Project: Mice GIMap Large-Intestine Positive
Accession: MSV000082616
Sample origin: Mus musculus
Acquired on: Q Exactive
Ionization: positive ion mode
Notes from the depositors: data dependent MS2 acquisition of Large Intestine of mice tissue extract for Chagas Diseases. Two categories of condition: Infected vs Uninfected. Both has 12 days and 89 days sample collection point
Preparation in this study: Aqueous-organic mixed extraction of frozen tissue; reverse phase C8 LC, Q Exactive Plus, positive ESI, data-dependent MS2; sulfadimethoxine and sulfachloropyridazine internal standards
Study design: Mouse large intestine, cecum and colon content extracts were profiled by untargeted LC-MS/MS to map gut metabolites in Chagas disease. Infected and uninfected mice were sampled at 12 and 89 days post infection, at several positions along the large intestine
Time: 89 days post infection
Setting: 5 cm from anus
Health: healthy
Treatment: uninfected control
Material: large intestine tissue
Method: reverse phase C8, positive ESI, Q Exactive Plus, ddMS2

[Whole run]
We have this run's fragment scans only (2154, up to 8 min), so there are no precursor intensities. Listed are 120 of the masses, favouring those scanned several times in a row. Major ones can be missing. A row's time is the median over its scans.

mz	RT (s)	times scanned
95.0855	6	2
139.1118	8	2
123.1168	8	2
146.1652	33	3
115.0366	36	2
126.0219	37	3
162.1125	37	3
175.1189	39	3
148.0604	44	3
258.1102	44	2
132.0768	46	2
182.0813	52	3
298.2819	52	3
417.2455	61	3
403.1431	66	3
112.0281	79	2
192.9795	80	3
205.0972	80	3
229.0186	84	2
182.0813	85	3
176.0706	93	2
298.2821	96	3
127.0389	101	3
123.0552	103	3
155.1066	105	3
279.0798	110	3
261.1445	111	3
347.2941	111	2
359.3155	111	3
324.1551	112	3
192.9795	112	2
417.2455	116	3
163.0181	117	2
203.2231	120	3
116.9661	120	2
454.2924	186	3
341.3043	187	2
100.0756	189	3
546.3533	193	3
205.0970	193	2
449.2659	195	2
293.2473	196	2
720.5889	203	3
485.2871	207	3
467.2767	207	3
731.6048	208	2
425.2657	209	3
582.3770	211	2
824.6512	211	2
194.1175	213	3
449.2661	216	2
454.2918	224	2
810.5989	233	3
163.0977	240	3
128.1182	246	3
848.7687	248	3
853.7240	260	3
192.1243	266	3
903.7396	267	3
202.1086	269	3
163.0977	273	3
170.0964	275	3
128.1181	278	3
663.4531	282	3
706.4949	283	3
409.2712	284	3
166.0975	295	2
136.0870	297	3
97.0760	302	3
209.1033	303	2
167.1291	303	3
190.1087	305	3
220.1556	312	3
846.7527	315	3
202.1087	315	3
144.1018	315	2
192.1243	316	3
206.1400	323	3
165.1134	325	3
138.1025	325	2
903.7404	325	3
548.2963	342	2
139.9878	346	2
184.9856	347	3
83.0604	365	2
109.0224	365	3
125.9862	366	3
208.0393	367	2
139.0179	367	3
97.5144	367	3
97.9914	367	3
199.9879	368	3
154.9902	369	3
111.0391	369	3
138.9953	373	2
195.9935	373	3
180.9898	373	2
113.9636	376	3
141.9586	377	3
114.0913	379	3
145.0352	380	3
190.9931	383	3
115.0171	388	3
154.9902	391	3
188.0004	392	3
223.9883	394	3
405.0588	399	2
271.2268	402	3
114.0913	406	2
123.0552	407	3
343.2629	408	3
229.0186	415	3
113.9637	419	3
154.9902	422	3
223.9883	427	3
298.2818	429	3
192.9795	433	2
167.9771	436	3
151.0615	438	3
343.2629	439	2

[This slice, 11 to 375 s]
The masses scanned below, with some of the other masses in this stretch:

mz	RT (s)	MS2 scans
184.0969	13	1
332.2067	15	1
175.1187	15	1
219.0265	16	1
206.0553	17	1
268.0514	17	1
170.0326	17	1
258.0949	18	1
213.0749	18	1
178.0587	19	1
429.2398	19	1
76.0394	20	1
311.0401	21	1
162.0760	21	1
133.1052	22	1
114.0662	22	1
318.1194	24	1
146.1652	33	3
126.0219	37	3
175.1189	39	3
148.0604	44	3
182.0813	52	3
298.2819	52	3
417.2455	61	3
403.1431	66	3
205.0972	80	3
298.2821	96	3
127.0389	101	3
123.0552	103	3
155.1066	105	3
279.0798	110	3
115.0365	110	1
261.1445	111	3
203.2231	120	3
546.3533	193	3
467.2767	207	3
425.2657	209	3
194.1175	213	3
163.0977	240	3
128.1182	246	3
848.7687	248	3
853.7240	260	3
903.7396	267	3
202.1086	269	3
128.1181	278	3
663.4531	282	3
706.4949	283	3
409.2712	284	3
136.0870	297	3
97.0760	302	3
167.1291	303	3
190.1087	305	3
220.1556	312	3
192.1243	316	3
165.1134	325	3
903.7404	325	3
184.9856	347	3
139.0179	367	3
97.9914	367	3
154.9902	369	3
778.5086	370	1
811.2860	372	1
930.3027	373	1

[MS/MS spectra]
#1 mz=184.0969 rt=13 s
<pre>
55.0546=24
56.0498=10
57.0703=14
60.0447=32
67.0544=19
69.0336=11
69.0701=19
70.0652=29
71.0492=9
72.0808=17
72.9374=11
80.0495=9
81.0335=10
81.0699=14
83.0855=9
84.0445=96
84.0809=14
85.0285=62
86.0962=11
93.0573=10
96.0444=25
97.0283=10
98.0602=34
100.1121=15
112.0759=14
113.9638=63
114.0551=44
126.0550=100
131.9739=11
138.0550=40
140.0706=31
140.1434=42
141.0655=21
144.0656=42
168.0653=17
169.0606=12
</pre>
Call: Tentative composition C9H14NO3+.
Annotated peaks: 168.0653: C8H10NO3+ (loss of CH4); 144.0656: C6H10NO3+ (loss of C3H4); 140.0706: C7H10NO2+ (loss of C2H4O); 138.0550: C7H8NO2+ (loss of C2H6O); 126.0550: C6H8NO2+ (loss of C3H6O); 114.0551: C5H8NO2+ (loss of C4H6O); 112.0759: C6H10NO+ (loss of C3H4O2); 100.1121: C6H14N+ (loss of C3O3); 98.0602: C5H8NO+ (loss of C4H6O2); 97.0283: C5H5O2+ (loss of C4H9NO); 96.0444: C5H6NO+ (loss of C4H8O2); 86.0962: C5H12N+ (loss of C4H2O3); 85.0285: C4H5O2+ (loss of C5H9NO); 84.0809: C5H10N+ (loss of C4H4O3); 84.0445: C4H6NO+ (loss of C5H8O2); 83.0855: C6H11+ (loss of C3H3NO3); 81.0699: C6H9+ (loss of C3H5NO3); 81.0335: C5H5O+ (loss of C4H9NO2); 80.0495: C5H6N+ (loss of C4H8O3); 72.0808: C4H10N+ (loss of C5H4O3); 71.0492: C4H7O+ (loss of C5H7NO2); 70.0652: C4H8N+ (loss of C5H6O3); 69.0701: C5H9+ (loss of C4H5NO3); 69.0336: C4H5O+ (loss of C5H9NO2); 67.0544: C5H7+ (loss of C4H7NO3); 60.0447: C2H6NO+ (loss of C7H8O2); 57.0703: C4H9+ (loss of C5H5NO3); 56.0498: C3H6N+ (loss of C6H8O3); 55.0546: C4H7+ (loss of C5H7NO3)

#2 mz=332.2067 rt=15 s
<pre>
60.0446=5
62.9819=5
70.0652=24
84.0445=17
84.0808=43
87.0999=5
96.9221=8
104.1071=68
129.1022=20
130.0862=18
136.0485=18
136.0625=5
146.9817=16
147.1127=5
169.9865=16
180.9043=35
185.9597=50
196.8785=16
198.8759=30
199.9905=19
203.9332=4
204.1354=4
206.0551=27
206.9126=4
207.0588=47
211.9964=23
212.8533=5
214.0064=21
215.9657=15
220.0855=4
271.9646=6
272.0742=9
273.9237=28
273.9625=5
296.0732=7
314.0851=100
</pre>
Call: Tentative composition C16H30NO6+. This spectrum alone may not be enough to confirm it. Much of the strong signal is not assigned to this ion.

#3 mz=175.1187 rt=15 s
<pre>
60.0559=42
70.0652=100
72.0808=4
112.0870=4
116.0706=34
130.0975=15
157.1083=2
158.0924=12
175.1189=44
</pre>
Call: Putatively Arginine (C6H14N4O2, [M+H]+): C(=N)(N)NCCCC(N)C(=O)O.
Annotated peaks: 175.1189: C6H15N4O2+ (precursor); 158.0924: C6H12N3O2+ (loss of NH3); 130.0975: C5H12N3O+ (loss of CH3NO); 116.0706: C5H10NO2+ (piece *CCCC(N)C(=O)O); 112.0870: C5H10N3+ (loss of CH5NO2); 72.0808: C4H10N+ (loss of C2H5N3O2); 70.0652: C4H8N+ (loss of C2H7N3O2)

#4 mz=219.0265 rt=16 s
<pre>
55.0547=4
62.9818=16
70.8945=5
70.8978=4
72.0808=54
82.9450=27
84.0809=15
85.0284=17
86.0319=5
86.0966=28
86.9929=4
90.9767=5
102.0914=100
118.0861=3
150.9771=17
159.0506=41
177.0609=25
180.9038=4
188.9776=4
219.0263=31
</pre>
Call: By mass alone: 85.0284 C4H5O2+.

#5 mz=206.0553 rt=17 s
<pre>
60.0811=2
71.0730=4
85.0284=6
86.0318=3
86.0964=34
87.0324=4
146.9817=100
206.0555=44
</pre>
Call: [M+Na]+ of C5H14NO4P, probably Phosphocholine, C[N+](C)(C)CCOP(=O)([O-])O.
Annotated peaks: 206.0555: C5H14NNaO4P+ (precursor); 146.9817: C2H5NaO4P+ (loss of C3H9N); 86.0964: C5H12N+ (loss of H2NaO4P)
Chance of each structure for C5H14NO4P [M+Na]+: Phosphocholine, C[N+](C)(C)CCOP(=O)([O-])O, p=90%; something else, p=10%

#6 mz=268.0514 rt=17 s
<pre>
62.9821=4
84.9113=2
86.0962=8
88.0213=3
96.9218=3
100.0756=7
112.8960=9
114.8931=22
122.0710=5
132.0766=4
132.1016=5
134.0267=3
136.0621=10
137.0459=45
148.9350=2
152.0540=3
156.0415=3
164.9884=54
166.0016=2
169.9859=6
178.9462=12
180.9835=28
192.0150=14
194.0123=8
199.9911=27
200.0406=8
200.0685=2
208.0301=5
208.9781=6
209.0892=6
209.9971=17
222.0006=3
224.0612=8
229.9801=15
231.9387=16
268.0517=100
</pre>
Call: Losses from the precursor: CO2 to 224.0612, C3H9N to 208.9781, C2H4O2 to 208.0301. By mass alone: 137.0459 C5H5N4O+, 136.0621 C5H6N5+, 122.0710 C6H8N3+. Possible markers: 136.0621 (protonated adenine).

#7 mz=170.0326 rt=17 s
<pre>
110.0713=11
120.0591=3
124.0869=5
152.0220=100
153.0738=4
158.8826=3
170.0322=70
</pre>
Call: [M+K]+ of C4H9N3O2, probably Creatine, CN(CC(=O)O)C(=N)N. Class: Carboxylic acids and derivatives. Another ion of the same compound would help confirm this.
Annotated peaks: 170.0322: C4H9KN3O2+ (precursor); 152.0220: C4H7KN3O+ (loss of H2O)

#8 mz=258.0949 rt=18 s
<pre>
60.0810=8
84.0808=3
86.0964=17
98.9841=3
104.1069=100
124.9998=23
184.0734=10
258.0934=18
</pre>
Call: Tentatively Methyl 2-acetamido-2-deoxy-glucopyranoside, COC1OC(CO)C(O)C(O)C1NC(C)=O or a related isomer (C9H17NO6, [M+Na]+). Another ion of the same compound would help confirm this.
Annotated peaks: 258.0934: C9H17NNaO6+ (precursor); 104.1069: C5H14NO+ (loss of C4H3NaO5); 86.0964: C5H12N+ (loss of C4H5NaO6); 60.0810: C3H10N+ (loss of C6H7NaO6)

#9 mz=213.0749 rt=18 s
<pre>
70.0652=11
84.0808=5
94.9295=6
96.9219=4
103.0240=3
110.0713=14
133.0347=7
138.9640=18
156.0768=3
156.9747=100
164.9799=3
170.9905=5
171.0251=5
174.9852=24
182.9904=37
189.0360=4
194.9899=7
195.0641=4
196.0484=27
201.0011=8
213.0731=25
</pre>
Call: Appears at about the same time as scan 3, and together they fit one molecule, C6H14N4O2, as [M+H]+ there and [M+K]+ here. That would make the ion C6H14KN4O2+.

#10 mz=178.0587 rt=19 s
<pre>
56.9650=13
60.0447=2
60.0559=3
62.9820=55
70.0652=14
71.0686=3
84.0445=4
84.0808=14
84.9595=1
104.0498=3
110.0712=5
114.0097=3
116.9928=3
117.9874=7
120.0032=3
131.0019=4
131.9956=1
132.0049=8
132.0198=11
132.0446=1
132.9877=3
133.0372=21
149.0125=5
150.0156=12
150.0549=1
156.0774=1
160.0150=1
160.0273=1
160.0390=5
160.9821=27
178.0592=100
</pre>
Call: Tentative composition C6H9N3NaO2+. This scan alone may not settle the call.

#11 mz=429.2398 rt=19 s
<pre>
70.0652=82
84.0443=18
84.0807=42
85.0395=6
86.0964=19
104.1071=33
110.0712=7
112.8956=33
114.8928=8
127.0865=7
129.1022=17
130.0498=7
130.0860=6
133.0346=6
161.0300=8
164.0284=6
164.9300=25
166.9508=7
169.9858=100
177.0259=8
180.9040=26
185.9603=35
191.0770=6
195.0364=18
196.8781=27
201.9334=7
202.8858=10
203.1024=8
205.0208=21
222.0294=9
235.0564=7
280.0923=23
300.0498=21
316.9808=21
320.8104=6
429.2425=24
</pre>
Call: By mass alone: 130.0860 C6H12NO2+, 130.0498 C5H8NO3+, 129.1022 C6H13N2O+, 127.0865 C6H11N2O+, 110.0712 C5H8N3+, 104.1071 C5H14NO+, 86.0964 C5H12N+, 85.0395 C3H5N2O+, 84.0807 C5H10N+, 84.0443 C4H6NO+, 70.0652 C4H8N+. Possible markers: 104.1071 (choline), 86.0964 (leucine or isoleucine immonium), 84.0807 (lysine or pipecolate immonium).

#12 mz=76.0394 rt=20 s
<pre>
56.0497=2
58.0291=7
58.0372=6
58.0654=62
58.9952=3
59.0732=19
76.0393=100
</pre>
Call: Ion C2H6NO2+, likely [M+H]+ of C2H5NO2; structure open.

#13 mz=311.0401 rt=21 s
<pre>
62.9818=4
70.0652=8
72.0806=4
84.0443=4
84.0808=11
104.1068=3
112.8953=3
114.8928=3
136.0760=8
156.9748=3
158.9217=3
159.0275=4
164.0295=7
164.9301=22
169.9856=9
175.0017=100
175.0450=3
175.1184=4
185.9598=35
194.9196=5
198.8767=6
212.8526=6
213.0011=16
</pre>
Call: By mass alone: 84.0808 C5H10N+, 70.0652 C4H8N+.

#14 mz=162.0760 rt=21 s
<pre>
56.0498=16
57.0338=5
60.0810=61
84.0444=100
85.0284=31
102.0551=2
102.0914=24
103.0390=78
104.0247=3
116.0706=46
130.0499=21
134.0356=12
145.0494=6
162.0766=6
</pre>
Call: Tentatively Glutamic acid gamma methyl ester, COC(=O)CCC(N)C(=O)O (C6H11NO4, [M+H]+). Class: Carboxylic acids and derivatives.
Annotated peaks: 162.0766: C6H12NO4+ (precursor); 145.0494: C6H9O4+ (loss of NH3); 130.0499: C5H8NO3+ (loss of CH4O); 116.0706: C5H10NO2+ (loss of CH2O2); 103.0390: C4H7O3+ (loss of C2H5NO); 85.0284: C4H5O2+ (loss of C2H7NO2); 84.0444: C4H6NO+ (loss of C2H6O3); 60.0810: C3H10N+ (loss of C3H2O4); 57.0338: C3H5O+ (loss of C3H7NO3); 56.0498: C3H6N+ (loss of C3H6O4)
Chance of each structure for C6H11NO4 [M+H]+: Glutamic acid gamma methyl ester, COC(=O)CCC(N)C(=O)O, p=68%; methyl glutamate, COC(=O)C(N)CCC(=O)O, p=3%; something else, p=29%

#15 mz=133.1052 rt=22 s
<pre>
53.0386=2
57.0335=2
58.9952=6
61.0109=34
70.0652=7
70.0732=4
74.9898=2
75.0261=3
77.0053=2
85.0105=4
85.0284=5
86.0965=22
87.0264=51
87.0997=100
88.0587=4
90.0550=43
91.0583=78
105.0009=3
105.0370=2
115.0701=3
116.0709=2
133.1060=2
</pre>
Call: The ion is C6H14NO2+. The selected precursor is its M+1 isotope peak.

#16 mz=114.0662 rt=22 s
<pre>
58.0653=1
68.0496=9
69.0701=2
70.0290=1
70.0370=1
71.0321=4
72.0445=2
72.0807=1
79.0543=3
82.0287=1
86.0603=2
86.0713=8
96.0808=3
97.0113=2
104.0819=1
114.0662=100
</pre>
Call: The ion is C4H8N3O+.

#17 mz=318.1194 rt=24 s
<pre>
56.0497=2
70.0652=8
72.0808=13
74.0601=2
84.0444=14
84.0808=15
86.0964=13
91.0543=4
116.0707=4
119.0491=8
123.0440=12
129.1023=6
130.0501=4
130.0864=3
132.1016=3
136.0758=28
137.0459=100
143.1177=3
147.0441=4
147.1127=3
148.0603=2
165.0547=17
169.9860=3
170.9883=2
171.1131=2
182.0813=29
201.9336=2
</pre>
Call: Formula candidates: C14H16N5O4+, score 0.67; C14H24NO3S2+, score 0.29. Top candidate: [M+H]+ of C14H15N5O4. Under C14H16N5O4+: peaks explained: 182.0813 C9H12NO3+, 165.0547 C9H9O3+, 147.0441 C9H7O2+, 137.0459 C5H5N4O+, 136.0758 C8H10NO+, 130.0501 C5H8NO3+, 123.0440 C7H7O2+, 119.0491 C8H7O+, 91.0543 C7H7+, 84.0808 C5H10N+, 84.0444 C4H6NO+, 72.0808 C4H10N+, 70.0652 C4H8N+.

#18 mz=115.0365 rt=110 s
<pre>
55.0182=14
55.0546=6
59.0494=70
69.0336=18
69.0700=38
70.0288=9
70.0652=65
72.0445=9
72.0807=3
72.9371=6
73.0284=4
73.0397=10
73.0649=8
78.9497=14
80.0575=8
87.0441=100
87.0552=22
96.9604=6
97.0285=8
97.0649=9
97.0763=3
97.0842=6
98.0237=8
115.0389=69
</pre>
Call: By mass alone: 73.0397 C2H5N2O+, 70.0288 C3H4NO+, 59.0494 C3H7O+.

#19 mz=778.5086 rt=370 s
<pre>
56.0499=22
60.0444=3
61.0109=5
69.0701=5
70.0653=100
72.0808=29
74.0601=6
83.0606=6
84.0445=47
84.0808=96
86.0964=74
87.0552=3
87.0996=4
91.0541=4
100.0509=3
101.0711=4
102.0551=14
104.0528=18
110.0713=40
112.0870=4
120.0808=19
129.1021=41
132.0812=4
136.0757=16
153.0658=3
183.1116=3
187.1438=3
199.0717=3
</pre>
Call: By mass alone: 136.0757 C8H10NO+, 129.1021 C6H13N2O+, 120.0808 C8H10N+, 110.0713 C5H8N3+, 102.0551 C4H8NO2+, 86.0964 C5H12N+, 84.0808 C5H10N+, 84.0445 C4H6NO+, 83.0606 C4H7N2+, 74.0601 C3H8NO+, 72.0808 C4H10N+, 70.0653 C4H8N+, 56.0499 C3H6N+. Possible markers: 136.0757 (tyrosine immonium), 120.0808 (phenylalanine immonium), 110.0713 (histidine immonium).

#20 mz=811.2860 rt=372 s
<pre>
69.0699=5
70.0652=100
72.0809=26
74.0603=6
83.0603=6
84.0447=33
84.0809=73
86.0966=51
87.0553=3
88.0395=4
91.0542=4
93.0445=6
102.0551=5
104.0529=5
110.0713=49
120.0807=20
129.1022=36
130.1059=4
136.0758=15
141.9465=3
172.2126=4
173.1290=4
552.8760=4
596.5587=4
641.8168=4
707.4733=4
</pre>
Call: By mass alone: 136.0758 C8H10NO+, 129.1022 C6H13N2O+, 120.0807 C8H10N+, 110.0713 C5H8N3+, 93.0445 C5H5N2+, 86.0966 C5H12N+, 84.0809 C5H10N+, 84.0447 C4H6NO+, 83.0603 C4H7N2+, 74.0603 C3H8NO+, 72.0809 C4H10N+, 70.0652 C4H8N+. Possible markers: 120.0807 (phenylalanine immonium), 110.0713 (histidine immonium), 86.0966 (leucine or isoleucine immonium).

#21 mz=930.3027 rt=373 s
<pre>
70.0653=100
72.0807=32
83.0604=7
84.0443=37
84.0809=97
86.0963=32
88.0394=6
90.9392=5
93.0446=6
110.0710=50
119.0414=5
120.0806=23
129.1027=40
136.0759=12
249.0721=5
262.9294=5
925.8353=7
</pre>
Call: By mass alone: 136.0759 C8H10NO+, 129.1027 C6H13N2O+, 120.0806 C8H10N+, 110.0710 C5H8N3+, 93.0446 C5H5N2+, 88.0394 C3H6NO2+, 86.0963 C5H12N+, 84.0809 C5H10N+, 84.0443 C4H6NO+, 83.0604 C4H7N2+, 72.0807 C4H10N+, 70.0653 C4H8N+. Possible markers: 120.0806 (phenylalanine immonium), 110.0710 (histidine immonium), 86.0963 (leucine or isoleucine immonium).

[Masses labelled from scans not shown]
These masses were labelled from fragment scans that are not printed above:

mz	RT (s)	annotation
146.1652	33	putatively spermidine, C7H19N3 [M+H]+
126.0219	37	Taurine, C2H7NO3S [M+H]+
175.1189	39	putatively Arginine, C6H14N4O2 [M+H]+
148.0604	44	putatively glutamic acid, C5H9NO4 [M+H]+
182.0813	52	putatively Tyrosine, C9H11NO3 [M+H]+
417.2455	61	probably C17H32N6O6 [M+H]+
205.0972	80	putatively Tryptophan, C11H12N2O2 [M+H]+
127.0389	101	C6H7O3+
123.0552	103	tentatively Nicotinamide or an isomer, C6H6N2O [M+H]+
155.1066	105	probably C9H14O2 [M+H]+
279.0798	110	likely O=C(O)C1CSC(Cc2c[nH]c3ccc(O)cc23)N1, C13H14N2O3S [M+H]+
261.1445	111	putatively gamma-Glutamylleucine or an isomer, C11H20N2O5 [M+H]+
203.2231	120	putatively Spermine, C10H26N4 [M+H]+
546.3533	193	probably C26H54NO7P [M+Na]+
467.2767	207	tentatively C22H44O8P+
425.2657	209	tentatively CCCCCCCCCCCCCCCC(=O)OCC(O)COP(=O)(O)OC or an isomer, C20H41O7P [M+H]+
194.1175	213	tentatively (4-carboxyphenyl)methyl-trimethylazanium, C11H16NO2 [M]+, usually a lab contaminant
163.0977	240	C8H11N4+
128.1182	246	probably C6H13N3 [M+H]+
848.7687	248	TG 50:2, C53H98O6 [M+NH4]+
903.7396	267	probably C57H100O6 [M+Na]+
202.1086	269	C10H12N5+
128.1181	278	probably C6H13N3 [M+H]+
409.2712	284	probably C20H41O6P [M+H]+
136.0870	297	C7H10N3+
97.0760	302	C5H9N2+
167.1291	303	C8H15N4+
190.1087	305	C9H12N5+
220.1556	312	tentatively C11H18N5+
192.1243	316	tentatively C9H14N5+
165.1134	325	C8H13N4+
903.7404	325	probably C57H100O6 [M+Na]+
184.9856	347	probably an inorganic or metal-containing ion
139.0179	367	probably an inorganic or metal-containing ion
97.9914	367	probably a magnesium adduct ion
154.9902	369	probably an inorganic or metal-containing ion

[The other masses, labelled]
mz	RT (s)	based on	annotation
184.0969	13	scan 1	tentatively C9H14NO3+
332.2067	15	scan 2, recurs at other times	tentatively C16H30NO6+ (the spectrum may be mixed) (perhaps background, or a peak's tail)
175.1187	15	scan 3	putatively Arginine, C6H14N4O2 [M+H]+
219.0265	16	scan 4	unknown
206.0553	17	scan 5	likely Phosphocholine, C5H14NO4P [M+Na]+
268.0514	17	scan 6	unknown
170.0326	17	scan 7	likely Creatine, C4H9N3O2 [M+K]+
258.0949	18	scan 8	tentatively Methyl 2-acetamido-2-deoxy-glucopyranoside or an isomer, C9H17NO6 [M+Na]+
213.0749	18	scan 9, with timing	probably [M+K]+ of the molecule that gives 175.1187 (putatively Arginine)
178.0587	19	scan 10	tentatively C6H9N3NaO2+
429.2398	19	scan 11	unknown
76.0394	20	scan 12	probably C2H5NO2 [M+H]+
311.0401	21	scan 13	unknown
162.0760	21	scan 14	tentatively Glutamic acid gamma methyl ester, C6H11NO4 [M+H]+
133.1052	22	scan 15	perhaps an isotope peak of C6H14NO2+
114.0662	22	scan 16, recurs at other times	probably C4H8N3O+ (perhaps background, or a peak's tail)
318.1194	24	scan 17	unknown
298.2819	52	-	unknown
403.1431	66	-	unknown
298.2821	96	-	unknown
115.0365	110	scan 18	unknown
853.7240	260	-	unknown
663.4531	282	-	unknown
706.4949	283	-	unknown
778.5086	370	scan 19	unknown
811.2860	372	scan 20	unknown
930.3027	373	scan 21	unknown

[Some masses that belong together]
- At 15 s, 2 masses probably come from one molecule, putatively Arginine (C6H14N4O2): 175.1187 [M+H]+ and 213.0749 [M+K]+.